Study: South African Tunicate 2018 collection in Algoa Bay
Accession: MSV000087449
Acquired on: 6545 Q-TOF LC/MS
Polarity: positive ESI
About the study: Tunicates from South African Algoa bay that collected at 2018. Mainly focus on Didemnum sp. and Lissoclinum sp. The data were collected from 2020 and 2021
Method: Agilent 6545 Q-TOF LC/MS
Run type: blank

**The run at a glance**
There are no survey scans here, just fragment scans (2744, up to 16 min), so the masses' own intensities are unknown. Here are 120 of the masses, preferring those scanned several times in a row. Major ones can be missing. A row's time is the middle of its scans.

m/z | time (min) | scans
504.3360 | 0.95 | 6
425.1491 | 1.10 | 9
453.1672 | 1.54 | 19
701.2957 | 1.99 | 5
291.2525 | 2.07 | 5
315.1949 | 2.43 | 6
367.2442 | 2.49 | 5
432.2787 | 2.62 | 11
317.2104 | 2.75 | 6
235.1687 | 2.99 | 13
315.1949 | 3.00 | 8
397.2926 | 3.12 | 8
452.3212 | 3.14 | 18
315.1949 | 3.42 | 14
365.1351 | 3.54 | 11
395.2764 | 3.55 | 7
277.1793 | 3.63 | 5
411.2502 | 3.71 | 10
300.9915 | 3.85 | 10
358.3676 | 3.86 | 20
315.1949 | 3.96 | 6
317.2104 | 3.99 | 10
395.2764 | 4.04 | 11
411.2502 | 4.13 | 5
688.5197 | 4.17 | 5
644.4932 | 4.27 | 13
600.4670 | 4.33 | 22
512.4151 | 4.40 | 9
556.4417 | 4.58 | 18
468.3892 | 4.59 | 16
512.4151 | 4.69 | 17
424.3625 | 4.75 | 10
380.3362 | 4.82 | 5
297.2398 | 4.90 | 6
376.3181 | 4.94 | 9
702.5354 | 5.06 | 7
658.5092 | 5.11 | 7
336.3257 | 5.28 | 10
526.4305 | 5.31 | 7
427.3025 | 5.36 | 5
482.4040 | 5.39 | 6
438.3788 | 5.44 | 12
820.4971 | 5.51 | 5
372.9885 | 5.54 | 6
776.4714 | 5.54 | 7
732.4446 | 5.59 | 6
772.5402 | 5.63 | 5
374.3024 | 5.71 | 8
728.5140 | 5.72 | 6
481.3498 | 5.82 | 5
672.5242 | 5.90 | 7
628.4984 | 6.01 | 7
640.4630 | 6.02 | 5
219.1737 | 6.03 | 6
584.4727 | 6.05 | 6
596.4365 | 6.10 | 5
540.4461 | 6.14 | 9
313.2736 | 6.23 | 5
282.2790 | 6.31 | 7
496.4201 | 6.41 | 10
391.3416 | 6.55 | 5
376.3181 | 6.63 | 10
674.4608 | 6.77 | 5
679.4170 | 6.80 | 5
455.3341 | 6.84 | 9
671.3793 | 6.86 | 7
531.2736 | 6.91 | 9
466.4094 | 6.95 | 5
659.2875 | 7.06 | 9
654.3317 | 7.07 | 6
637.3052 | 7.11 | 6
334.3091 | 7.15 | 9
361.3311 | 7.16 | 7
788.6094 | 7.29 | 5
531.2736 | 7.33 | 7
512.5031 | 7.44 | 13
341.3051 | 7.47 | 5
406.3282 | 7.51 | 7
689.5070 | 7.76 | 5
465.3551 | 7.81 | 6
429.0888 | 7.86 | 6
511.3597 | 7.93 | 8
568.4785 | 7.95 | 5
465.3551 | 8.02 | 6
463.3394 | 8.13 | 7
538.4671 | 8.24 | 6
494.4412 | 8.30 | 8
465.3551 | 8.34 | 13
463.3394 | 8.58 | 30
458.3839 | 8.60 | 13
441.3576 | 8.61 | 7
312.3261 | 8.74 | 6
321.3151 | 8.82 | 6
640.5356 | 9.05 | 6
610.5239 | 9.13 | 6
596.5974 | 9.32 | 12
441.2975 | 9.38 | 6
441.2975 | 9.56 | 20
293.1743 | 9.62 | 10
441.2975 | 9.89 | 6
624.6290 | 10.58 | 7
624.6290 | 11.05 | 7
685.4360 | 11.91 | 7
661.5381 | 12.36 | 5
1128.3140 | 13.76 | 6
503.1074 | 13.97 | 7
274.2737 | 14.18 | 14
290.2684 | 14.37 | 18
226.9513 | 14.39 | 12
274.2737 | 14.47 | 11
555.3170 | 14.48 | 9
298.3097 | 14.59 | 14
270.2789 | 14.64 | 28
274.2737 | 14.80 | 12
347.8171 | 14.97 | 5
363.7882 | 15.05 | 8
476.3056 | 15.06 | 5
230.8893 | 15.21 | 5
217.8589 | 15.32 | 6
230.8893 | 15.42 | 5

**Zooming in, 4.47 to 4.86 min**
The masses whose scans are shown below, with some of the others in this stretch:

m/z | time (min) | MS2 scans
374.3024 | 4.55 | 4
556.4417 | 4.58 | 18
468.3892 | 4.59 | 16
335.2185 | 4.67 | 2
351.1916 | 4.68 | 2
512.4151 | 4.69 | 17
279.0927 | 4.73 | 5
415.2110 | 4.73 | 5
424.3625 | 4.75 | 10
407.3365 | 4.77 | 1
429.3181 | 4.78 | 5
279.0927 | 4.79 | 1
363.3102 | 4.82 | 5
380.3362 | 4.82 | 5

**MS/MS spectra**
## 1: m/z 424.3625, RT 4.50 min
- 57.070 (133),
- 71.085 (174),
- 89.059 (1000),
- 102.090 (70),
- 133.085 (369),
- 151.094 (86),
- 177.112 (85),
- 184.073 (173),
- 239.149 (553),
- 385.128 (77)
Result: Likely Laureth-5, CCCCCCCCCCCCOCCOCCOCCOCCOCCO or a close isomer (C22H46O6, [M+NH4]+).
Peaks: 57.070 C4H9+; 71.085 C5H11+; 239.149 C10H23O6+
Ranked candidates for C22H46O6 [M+NH4]+: Laureth-5, CCCCCCCCCCCCOCCOCCOCCOCCOCCO 0.24; CCCCCCCCCCC(C)OCCOCCOCCOCCOCCO 0.17; CCCCCCCCCC(CC)OCCOCCOCCOCCOCCO 0.09; CCCCCCCC(CCCC)OCCOCCOCCOCCOCCO 0.04; other 0.46

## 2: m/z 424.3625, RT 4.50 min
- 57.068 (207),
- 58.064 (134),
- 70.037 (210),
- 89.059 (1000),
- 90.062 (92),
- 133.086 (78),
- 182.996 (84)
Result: Likely Laureth-5, CCCCCCCCCCCCOCCOCCOCCOCCOCCO or a close isomer (C22H46O6, [M+NH4]+). This scan alone may not settle the call.
Ranked candidates for C22H46O6 [M+NH4]+: Laureth-5, CCCCCCCCCCCCOCCOCCOCCOCCOCCO 0.44; CCCCCCCCCCC(C)OCCOCCOCCOCCOCCO 0.15; CCCCCCCCCC(CC)OCCOCCOCCOCCOCCO 0.08; CCCCCCCC(CCCC)OCCOCCOCCOCCOCCO 0.04; other 0.29

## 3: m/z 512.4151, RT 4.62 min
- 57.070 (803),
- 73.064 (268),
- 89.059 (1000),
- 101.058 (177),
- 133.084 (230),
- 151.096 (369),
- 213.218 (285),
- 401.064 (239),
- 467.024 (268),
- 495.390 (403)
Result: Ion C26H58NO8+, likely [M+NH4]+ of C26H54O8; structure open.
Peaks: 57.070 C4H9+; 89.059 C4H9O2+; 151.096 C6H15O4+; 495.390 C26H55O8+
Ranked candidates for C26H54O8 [M+NH4]+: Dodecylheptaglycol, CCCCCCCCCCCCOCCOCCOCCOCCOCCOCCOCCO 0.38; CCCCCCCCOCCOCCOCCOCCOCCOCCOCCOCCCC 0.06; CCCCCCOCCOCCOCCOCCOCCOCCOCCOCCCCCC 0.04; other 0.52

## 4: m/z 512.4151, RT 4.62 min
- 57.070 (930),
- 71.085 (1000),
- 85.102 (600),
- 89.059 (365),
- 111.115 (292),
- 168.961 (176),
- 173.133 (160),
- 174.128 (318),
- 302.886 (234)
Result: The ion is C26H58NO8+.
Peaks: 57.070 C4H9+; 71.085 C5H11+; 85.102 C6H13+; 89.059 C4H9O2+; 173.133 C13H17+; 174.128 C12H16N+

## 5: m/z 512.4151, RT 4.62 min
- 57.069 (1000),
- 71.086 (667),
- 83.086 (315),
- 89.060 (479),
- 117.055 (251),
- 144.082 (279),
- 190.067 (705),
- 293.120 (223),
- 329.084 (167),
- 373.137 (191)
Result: Tentatively Dodecylheptaglycol, CCCCCCCCCCCCOCCOCCOCCOCCOCCOCCOCCO or a related isomer (C26H54O8, [M+NH4]+). This scan alone may not settle the call.
Peaks: 57.069 C4H9+; 71.086 C5H11+; 83.086 C6H11+; 89.060 C4H9O2+; 117.055 C5H9O3+

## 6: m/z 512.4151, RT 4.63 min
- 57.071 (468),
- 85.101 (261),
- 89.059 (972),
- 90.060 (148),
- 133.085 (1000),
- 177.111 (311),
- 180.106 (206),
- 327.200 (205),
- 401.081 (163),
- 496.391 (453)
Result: Ion C26H58NO8+, likely [M+NH4]+ of C26H54O8; structure open.
Peaks: 57.071 C4H9+; 85.101 C6H13+; 89.059 C4H9O2+; 133.085 C6H13O3+; 177.111 C8H17O4+; 327.200 C14H31O8+
Ranked candidates for C26H54O8 [M+NH4]+: Dodecylheptaglycol, CCCCCCCCCCCCOCCOCCOCCOCCOCCOCCOCCO 0.38; other 0.62

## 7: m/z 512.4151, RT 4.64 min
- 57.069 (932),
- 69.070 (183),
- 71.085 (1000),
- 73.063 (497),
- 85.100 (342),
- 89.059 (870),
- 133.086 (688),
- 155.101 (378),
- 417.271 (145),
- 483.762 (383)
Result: Tentatively Dodecylheptaglycol, CCCCCCCCCCCCOCCOCCOCCOCCOCCOCCOCCO or a related isomer (C26H54O8, [M+NH4]+). Class: Organooxygen compounds.
Peaks: 57.069 C4H9+; 69.070 C5H9+; 71.085 C5H11+; 85.100 C6H13+; 89.059 C4H9O2+; 133.086 C6H13O3+

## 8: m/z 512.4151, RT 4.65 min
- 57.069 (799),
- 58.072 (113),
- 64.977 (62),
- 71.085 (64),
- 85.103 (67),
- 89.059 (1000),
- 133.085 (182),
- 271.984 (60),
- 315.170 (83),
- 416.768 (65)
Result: The ion is C26H58NO8+. This scan alone may not settle the call.
Peaks: 57.069 C4H9+; 71.085 C5H11+; 89.059 C4H9O2+; 133.085 C6H13O3+
Ranked candidates for C26H54O8 [M+NH4]+: Dodecylheptaglycol, CCCCCCCCCCCCOCCOCCOCCOCCOCCOCCOCCO 0.35; other 0.65

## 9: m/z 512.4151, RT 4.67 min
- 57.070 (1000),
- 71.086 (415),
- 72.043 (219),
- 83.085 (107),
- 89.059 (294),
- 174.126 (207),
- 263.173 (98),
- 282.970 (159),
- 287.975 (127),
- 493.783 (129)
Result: Likely Dodecylheptaglycol, CCCCCCCCCCCCOCCOCCOCCOCCOCCOCCOCCO or a close isomer (C26H54O8, [M+NH4]+).
Peaks: 57.070 C4H9+; 71.086 C5H11+; 83.085 C6H11+; 89.059 C4H9O2+

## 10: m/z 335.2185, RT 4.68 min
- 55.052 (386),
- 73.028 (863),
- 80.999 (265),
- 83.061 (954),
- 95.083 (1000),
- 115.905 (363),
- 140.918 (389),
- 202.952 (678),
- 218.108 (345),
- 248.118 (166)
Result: Small ions: 83.061 C4H7N2+, 73.028 C3H5O2+. No formula scored well. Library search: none.

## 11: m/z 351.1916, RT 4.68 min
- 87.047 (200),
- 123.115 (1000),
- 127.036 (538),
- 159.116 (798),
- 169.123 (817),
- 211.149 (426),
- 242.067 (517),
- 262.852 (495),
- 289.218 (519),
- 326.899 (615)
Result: Small ions: 169.123 C10H17O2+, 159.116 C12H15+. No formula scored well. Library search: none.

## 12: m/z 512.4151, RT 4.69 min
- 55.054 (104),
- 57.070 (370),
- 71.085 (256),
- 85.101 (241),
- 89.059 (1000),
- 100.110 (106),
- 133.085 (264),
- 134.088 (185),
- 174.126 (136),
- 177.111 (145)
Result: Tentatively Dodecylheptaglycol, CCCCCCCCCCCCOCCOCCOCCOCCOCCOCCOCCO or a related isomer (C26H54O8, [M+NH4]+).
Peaks: 55.054 C4H7+; 57.070 C4H9+; 71.085 C5H11+; 85.101 C6H13+; 89.059 C4H9O2+; 177.111 C8H17O4+

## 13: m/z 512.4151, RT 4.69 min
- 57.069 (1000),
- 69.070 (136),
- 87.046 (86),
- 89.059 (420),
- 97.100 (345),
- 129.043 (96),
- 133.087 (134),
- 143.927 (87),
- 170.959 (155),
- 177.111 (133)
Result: Ion C26H58NO8+, likely [M+NH4]+ of C26H54O8; structure open.
Peaks: 57.069 C4H9+; 69.070 C5H9+; 89.059 C4H9O2+; 97.100 C7H13+
Ranked candidates for C26H54O8 [M+NH4]+: Dodecylheptaglycol, CCCCCCCCCCCCOCCOCCOCCOCCOCCOCCOCCO 0.46; other 0.54

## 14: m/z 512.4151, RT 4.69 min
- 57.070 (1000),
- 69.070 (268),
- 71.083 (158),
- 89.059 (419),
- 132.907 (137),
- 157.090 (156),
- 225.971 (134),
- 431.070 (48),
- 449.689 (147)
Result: Tentatively Dodecylheptaglycol, CCCCCCCCCCCCOCCOCCOCCOCCOCCOCCOCCO or a related isomer (C26H54O8, [M+NH4]+).
Peaks: 57.070 C4H9+; 69.070 C5H9+; 89.059 C4H9O2+

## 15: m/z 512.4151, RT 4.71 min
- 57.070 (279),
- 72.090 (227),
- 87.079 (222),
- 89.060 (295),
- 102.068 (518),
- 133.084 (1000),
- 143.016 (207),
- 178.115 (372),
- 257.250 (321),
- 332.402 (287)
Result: Ion C26H58NO8+, likely [M+NH4]+ of C26H54O8; structure open. Much of the strong signal is not assigned to this ion.

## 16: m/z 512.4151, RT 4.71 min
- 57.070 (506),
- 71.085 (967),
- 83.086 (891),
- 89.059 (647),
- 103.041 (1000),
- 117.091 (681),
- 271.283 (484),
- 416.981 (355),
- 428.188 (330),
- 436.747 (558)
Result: The ion is C26H58NO8+. This scan alone may not settle the call.
Peaks: 57.070 C4H9+; 71.085 C5H11+; 83.086 C6H11+; 89.059 C4H9O2+; 117.091 C6H13O2+

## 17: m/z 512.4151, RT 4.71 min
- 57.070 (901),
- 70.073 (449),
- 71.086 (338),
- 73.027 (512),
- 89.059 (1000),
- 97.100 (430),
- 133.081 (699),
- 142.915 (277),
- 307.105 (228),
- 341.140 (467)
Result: Tentative composition C26H58NO8+. Much of the strong signal is not assigned to this ion.

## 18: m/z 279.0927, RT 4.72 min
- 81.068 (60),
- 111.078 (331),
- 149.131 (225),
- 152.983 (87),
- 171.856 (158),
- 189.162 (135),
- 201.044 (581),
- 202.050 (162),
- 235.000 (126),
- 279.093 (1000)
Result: Tentative composition C18H16OP+. Much of the strong signal is not assigned to this ion.

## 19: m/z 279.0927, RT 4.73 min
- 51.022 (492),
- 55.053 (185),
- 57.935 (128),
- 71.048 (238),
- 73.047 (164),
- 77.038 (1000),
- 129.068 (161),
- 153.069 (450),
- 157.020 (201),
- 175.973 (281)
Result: The ion is C18H16OP+. This scan alone may not settle the call.

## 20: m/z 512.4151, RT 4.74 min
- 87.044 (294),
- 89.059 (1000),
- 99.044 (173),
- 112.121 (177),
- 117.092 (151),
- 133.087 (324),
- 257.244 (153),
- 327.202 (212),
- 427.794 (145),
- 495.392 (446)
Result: Tentative composition C26H58NO8+.
Peaks: 87.044 C4H7O2+; 89.059 C4H9O2+; 99.044 C5H7O2+; 117.092 C6H13O2+; 133.087 C6H13O3+; 327.202 C14H31O8+
Ranked candidates for C26H54O8 [M+NH4]+: Dodecylheptaglycol, CCCCCCCCCCCCOCCOCCOCCOCCOCCOCCOCCO 0.46; other 0.54

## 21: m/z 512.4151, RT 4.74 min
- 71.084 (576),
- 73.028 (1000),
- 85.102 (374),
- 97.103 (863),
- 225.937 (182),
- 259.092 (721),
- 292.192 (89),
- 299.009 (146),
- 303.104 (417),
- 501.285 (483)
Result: Tentative composition C26H58NO8+. Much of the strong signal is not assigned to this ion.

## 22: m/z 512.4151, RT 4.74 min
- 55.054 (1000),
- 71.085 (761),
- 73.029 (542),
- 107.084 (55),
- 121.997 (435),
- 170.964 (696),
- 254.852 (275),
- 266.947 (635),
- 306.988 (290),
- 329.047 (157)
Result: The ion is C26H58NO8+. This scan alone may not settle the call. Much of the strong signal is not assigned to this ion.

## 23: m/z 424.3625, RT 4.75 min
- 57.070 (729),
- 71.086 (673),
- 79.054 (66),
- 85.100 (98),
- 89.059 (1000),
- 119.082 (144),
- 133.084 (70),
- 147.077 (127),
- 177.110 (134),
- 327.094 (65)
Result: Likely Laureth-5, CCCCCCCCCCCCOCCOCCOCCOCCOCCO or a close isomer (C22H46O6, [M+NH4]+). This scan alone may not settle the call.
Peaks: 57.070 C4H9+; 71.086 C5H11+; 79.054 C6H7+
Ranked candidates for C22H46O6 [M+NH4]+: Laureth-5, CCCCCCCCCCCCOCCOCCOCCOCCOCCO 0.40; CCCCCCCCCCC(C)OCCOCCOCCOCCOCCO 0.13; CCCCCCCCCC(CC)OCCOCCOCCOCCOCCO 0.07; CCCCCCCC(CCCC)OCCOCCOCCOCCOCCO 0.03; other 0.37

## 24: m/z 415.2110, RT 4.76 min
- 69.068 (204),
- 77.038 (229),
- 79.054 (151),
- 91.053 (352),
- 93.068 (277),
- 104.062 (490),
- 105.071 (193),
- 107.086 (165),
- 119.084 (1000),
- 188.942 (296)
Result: Tentative composition C24H31O6+.

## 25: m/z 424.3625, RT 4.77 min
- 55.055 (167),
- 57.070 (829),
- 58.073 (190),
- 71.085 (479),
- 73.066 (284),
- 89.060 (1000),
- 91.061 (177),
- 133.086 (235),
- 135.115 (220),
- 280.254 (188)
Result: Likely Laureth-5, CCCCCCCCCCCCOCCOCCOCCOCCOCCO or a close isomer (C22H46O6, [M+NH4]+).
Peaks: 57.070 C4H9+; 71.085 C5H11+; 73.066 C4H9O+
Ranked candidates for C22H46O6 [M+NH4]+: Laureth-5, CCCCCCCCCCCCOCCOCCOCCOCCOCCO 0.42; CCCCCCCCC(C)CCOCCOCCOCCOCCOCCO 0.05; CCCCCCC(C)CCCCOCCOCCOCCOCCOCCO 0.04; CCCCCC(C)CCCCCOCCOCCOCCOCCOCCO 0.04; other 0.45

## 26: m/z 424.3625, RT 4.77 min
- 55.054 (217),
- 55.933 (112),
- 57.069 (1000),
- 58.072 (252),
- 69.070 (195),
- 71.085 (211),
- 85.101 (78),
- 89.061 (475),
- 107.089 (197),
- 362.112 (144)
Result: Tentatively Laureth-5, CCCCCCCCCCCCOCCOCCOCCOCCOCCO or a related isomer (C22H46O6, [M+NH4]+). This scan alone may not settle the call.
Peaks: 55.054 C4H7+; 57.069 C4H9+; 69.070 C5H9+; 71.085 C5H11+; 85.101 C6H13+

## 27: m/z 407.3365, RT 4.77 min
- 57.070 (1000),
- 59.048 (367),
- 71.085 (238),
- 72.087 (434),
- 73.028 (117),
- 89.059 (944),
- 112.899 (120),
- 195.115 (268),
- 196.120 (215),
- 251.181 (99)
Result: Tentatively Laureth-5, CCCCCCCCCCCCOCCOCCOCCOCCOCCO or a related isomer (C22H46O6, [M+H]+).

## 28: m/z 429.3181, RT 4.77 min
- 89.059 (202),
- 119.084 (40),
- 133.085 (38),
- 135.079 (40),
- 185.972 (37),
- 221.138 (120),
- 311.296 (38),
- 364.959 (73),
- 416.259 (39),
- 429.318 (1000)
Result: This mass peaks at the same time as that of scan 1, and the two masses fit one molecule, C22H46O6, as [M+NH4]+ there and [M+Na]+ here. Tentatively Laureth-5, CCCCCCCCCCCCOCCOCCOCCOCCOCCO or a related isomer (C22H46O6, [M+Na]+). Class: Organooxygen compounds. Another ion of the same compound would help confirm this.
Peaks: 119.084 C9H11+; 311.296 C20H39O2+; 429.318 precursor

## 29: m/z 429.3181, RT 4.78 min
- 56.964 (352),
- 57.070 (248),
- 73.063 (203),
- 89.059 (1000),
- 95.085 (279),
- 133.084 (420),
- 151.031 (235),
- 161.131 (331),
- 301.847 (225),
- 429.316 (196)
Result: This mass peaks at the same time as that of scan 1, and the two masses fit one molecule, C22H46O6, as [M+NH4]+ there and [M+Na]+ here. That would make the ion C22H46NaO6+.

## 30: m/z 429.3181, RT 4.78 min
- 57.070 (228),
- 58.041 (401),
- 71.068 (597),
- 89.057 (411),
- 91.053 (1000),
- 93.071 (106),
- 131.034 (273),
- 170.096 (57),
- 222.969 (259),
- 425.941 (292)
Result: This mass peaks at the same time as that of scan 1, and together they fit one molecule, C22H46O6, as [M+NH4]+ there and [M+Na]+ here. That would make the ion C22H46NaO6+.

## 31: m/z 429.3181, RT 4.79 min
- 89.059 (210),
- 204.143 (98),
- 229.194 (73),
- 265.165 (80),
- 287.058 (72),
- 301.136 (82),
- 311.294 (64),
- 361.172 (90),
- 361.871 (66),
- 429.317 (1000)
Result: This mass peaks at the same time as that of scan 1, and together they fit one molecule, C22H46O6, as [M+NH4]+ there and [M+Na]+ here. So this ion is probably C22H46NaO6+.

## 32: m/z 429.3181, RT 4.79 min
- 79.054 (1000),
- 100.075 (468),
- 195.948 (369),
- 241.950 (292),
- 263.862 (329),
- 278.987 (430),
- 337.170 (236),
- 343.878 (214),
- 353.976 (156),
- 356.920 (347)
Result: This mass peaks at the same time as that of scan 1, and the two masses fit one molecule, C22H46O6, as [M+NH4]+ there and [M+Na]+ here. That would make the ion C22H46NaO6+.

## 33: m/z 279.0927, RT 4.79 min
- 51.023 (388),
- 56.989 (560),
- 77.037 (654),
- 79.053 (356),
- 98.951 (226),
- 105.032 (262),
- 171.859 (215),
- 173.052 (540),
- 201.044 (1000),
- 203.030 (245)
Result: The ion is C18H16OP+.

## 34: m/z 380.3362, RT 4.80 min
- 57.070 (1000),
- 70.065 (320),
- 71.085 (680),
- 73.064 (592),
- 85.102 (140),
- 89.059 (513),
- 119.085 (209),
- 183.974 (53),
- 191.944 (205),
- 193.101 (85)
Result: The ion is C20H46NO5+.
Peaks: 57.070 C4H9+; 71.085 C5H11+; 73.064 C4H9O+; 85.102 C6H13+; 119.085 C9H11+

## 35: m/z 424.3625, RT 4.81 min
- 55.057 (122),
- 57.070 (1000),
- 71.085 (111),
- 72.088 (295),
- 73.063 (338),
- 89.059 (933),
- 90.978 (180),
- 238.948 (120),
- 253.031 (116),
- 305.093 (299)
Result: Tentatively Laureth-5, CCCCCCCCCCCCOCCOCCOCCOCCOCCO or a related isomer (C22H46O6, [M+NH4]+).
Peaks: 57.070 C4H9+; 71.085 C5H11+

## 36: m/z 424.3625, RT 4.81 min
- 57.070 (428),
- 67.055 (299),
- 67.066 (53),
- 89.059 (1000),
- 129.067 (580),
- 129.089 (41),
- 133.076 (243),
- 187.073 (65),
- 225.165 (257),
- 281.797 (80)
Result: Tentatively Laureth-5, CCCCCCCCCCCCOCCOCCOCCOCCOCCO or a related isomer (C22H46O6, [M+NH4]+).
Peaks: 57.070 C4H9+; 67.055 C5H7+

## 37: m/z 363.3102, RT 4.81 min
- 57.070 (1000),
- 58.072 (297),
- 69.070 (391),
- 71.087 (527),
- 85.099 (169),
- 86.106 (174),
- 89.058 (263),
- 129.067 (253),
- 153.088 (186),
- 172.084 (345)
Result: Ion C20H43O5+, likely [M+H]+ of C20H42O5; structure open. Much of the strong signal is not assigned to this ion.

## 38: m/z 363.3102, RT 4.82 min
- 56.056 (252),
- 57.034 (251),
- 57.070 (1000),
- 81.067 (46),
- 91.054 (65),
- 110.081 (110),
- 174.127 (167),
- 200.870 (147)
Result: Tentative composition C20H43O5+.
Peaks: 57.034 C3H5O+; 57.070 C4H9+; 91.054 C7H7+
Ranked candidates for C20H42O5 [M+H]+: 3,6,9,12-Tetraoxatetracosan-1-ol, CCCCCCCCCCCCOCCOCCOCCOCCO 0.08; 4-[4-[4-[4-(2-methylpropoxy)butoxy]butoxy]butoxy]butan-1-ol, CC(C)COCCCCOCCCCOCCCCOCCCCO 0.04; other 0.88

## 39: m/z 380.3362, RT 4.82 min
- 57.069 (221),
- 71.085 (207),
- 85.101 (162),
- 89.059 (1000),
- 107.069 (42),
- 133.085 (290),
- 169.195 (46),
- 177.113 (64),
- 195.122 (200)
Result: Comes out with scan 37, and together they fit one molecule, C20H42O5, as [M+H]+ there and [M+NH4]+ here. 3,6,9,12-Tetraoxatetracosan-1-ol, CCCCCCCCCCCCOCCOCCOCCOCCO or a close isomer (C20H42O5, [M+NH4]+).
Peaks: 57.069 C4H9+; 71.085 C5H11+; 85.101 C6H13+; 107.069 C4H11O3+; 169.195 C12H25+; 195.122 C8H19O5+
Ranked candidates for C20H42O5 [M+NH4]+: 3,6,9,12-Tetraoxatetracosan-1-ol, CCCCCCCCCCCCOCCOCCOCCOCCO 0.48; 2-[2-[2-[2-(5-methylundecoxy)ethoxy]ethoxy]ethoxy]ethanol, CCCCCCC(C)CCCCOCCOCCOCCOCCO 0.05; other 0.47

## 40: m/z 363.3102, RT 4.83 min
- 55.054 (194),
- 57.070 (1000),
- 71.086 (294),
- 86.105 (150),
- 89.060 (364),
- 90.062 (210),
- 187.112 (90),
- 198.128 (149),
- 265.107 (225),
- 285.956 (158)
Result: Comes out with scan 39, and together they fit one molecule, C20H42O5, as [M+NH4]+ there and [M+H]+ here. That would make the ion C20H43O5+.
Peaks: 55.054 C4H7+; 57.070 C4H9+; 71.086 C5H11+
Ranked candidates for C20H42O5 [M+H]+: 3,6,9,12-Tetraoxatetracosan-1-ol, CCCCCCCCCCCCOCCOCCOCCOCCO 0.12; other 0.88

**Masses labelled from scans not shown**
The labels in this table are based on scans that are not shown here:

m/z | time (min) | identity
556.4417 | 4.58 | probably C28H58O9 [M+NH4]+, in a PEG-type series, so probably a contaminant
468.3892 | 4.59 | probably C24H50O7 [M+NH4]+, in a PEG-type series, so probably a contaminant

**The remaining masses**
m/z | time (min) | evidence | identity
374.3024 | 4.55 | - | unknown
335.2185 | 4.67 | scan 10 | unknown
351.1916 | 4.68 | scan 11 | unknown
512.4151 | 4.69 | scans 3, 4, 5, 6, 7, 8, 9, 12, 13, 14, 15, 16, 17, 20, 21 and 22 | likely Dodecylheptaglycol or an isomer, C26H54O8 [M+NH4]+, usually a lab contaminant
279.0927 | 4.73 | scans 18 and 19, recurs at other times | tentatively C18H16OP+ (the spectrum may be mixed) (perhaps background, or a peak's tail)
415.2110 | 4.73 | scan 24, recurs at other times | tentatively C24H31O6+ (perhaps background, or a peak's tail)
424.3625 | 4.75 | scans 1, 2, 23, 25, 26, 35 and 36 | likely Laureth-5 or an isomer, C22H46O6 [M+NH4]+, usually a lab contaminant
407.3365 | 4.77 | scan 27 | tentatively Laureth-5 or an isomer, C22H46O6 [M+H]+, usually a lab contaminant
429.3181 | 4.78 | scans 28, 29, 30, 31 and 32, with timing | probably [M+Na]+ of the molecule that gives 424.3625 (likely Laureth-5 or an isomer), usually a lab contaminant
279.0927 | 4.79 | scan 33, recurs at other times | probably C18H16OP+ (perhaps background, or a peak's tail)
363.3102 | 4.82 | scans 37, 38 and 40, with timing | probably [M+H]+ of the molecule that gives 380.3362 (3,6,9,12-Tetraoxatetracosan-1-ol or an isomer), usually a lab contaminant
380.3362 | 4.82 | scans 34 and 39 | 3,6,9,12-Tetraoxatetracosan-1-ol or an isomer, C20H42O5 [M+NH4]+, usually a lab contaminant

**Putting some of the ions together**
- At 4.75 min, 2 masses probably come from one molecule, likely Laureth-5 or an isomer (C22H46O6), usually a lab contaminant: 424.3625 [M+NH4]+ and 429.3181 [M+Na]+.
- At 4.82 min, 2 masses probably come from one molecule, 3,6,9,12-Tetraoxatetracosan-1-ol or an isomer (C20H42O5), usually a lab contaminant: 380.3362 [M+NH4]+ and 363.3102 [M+H]+.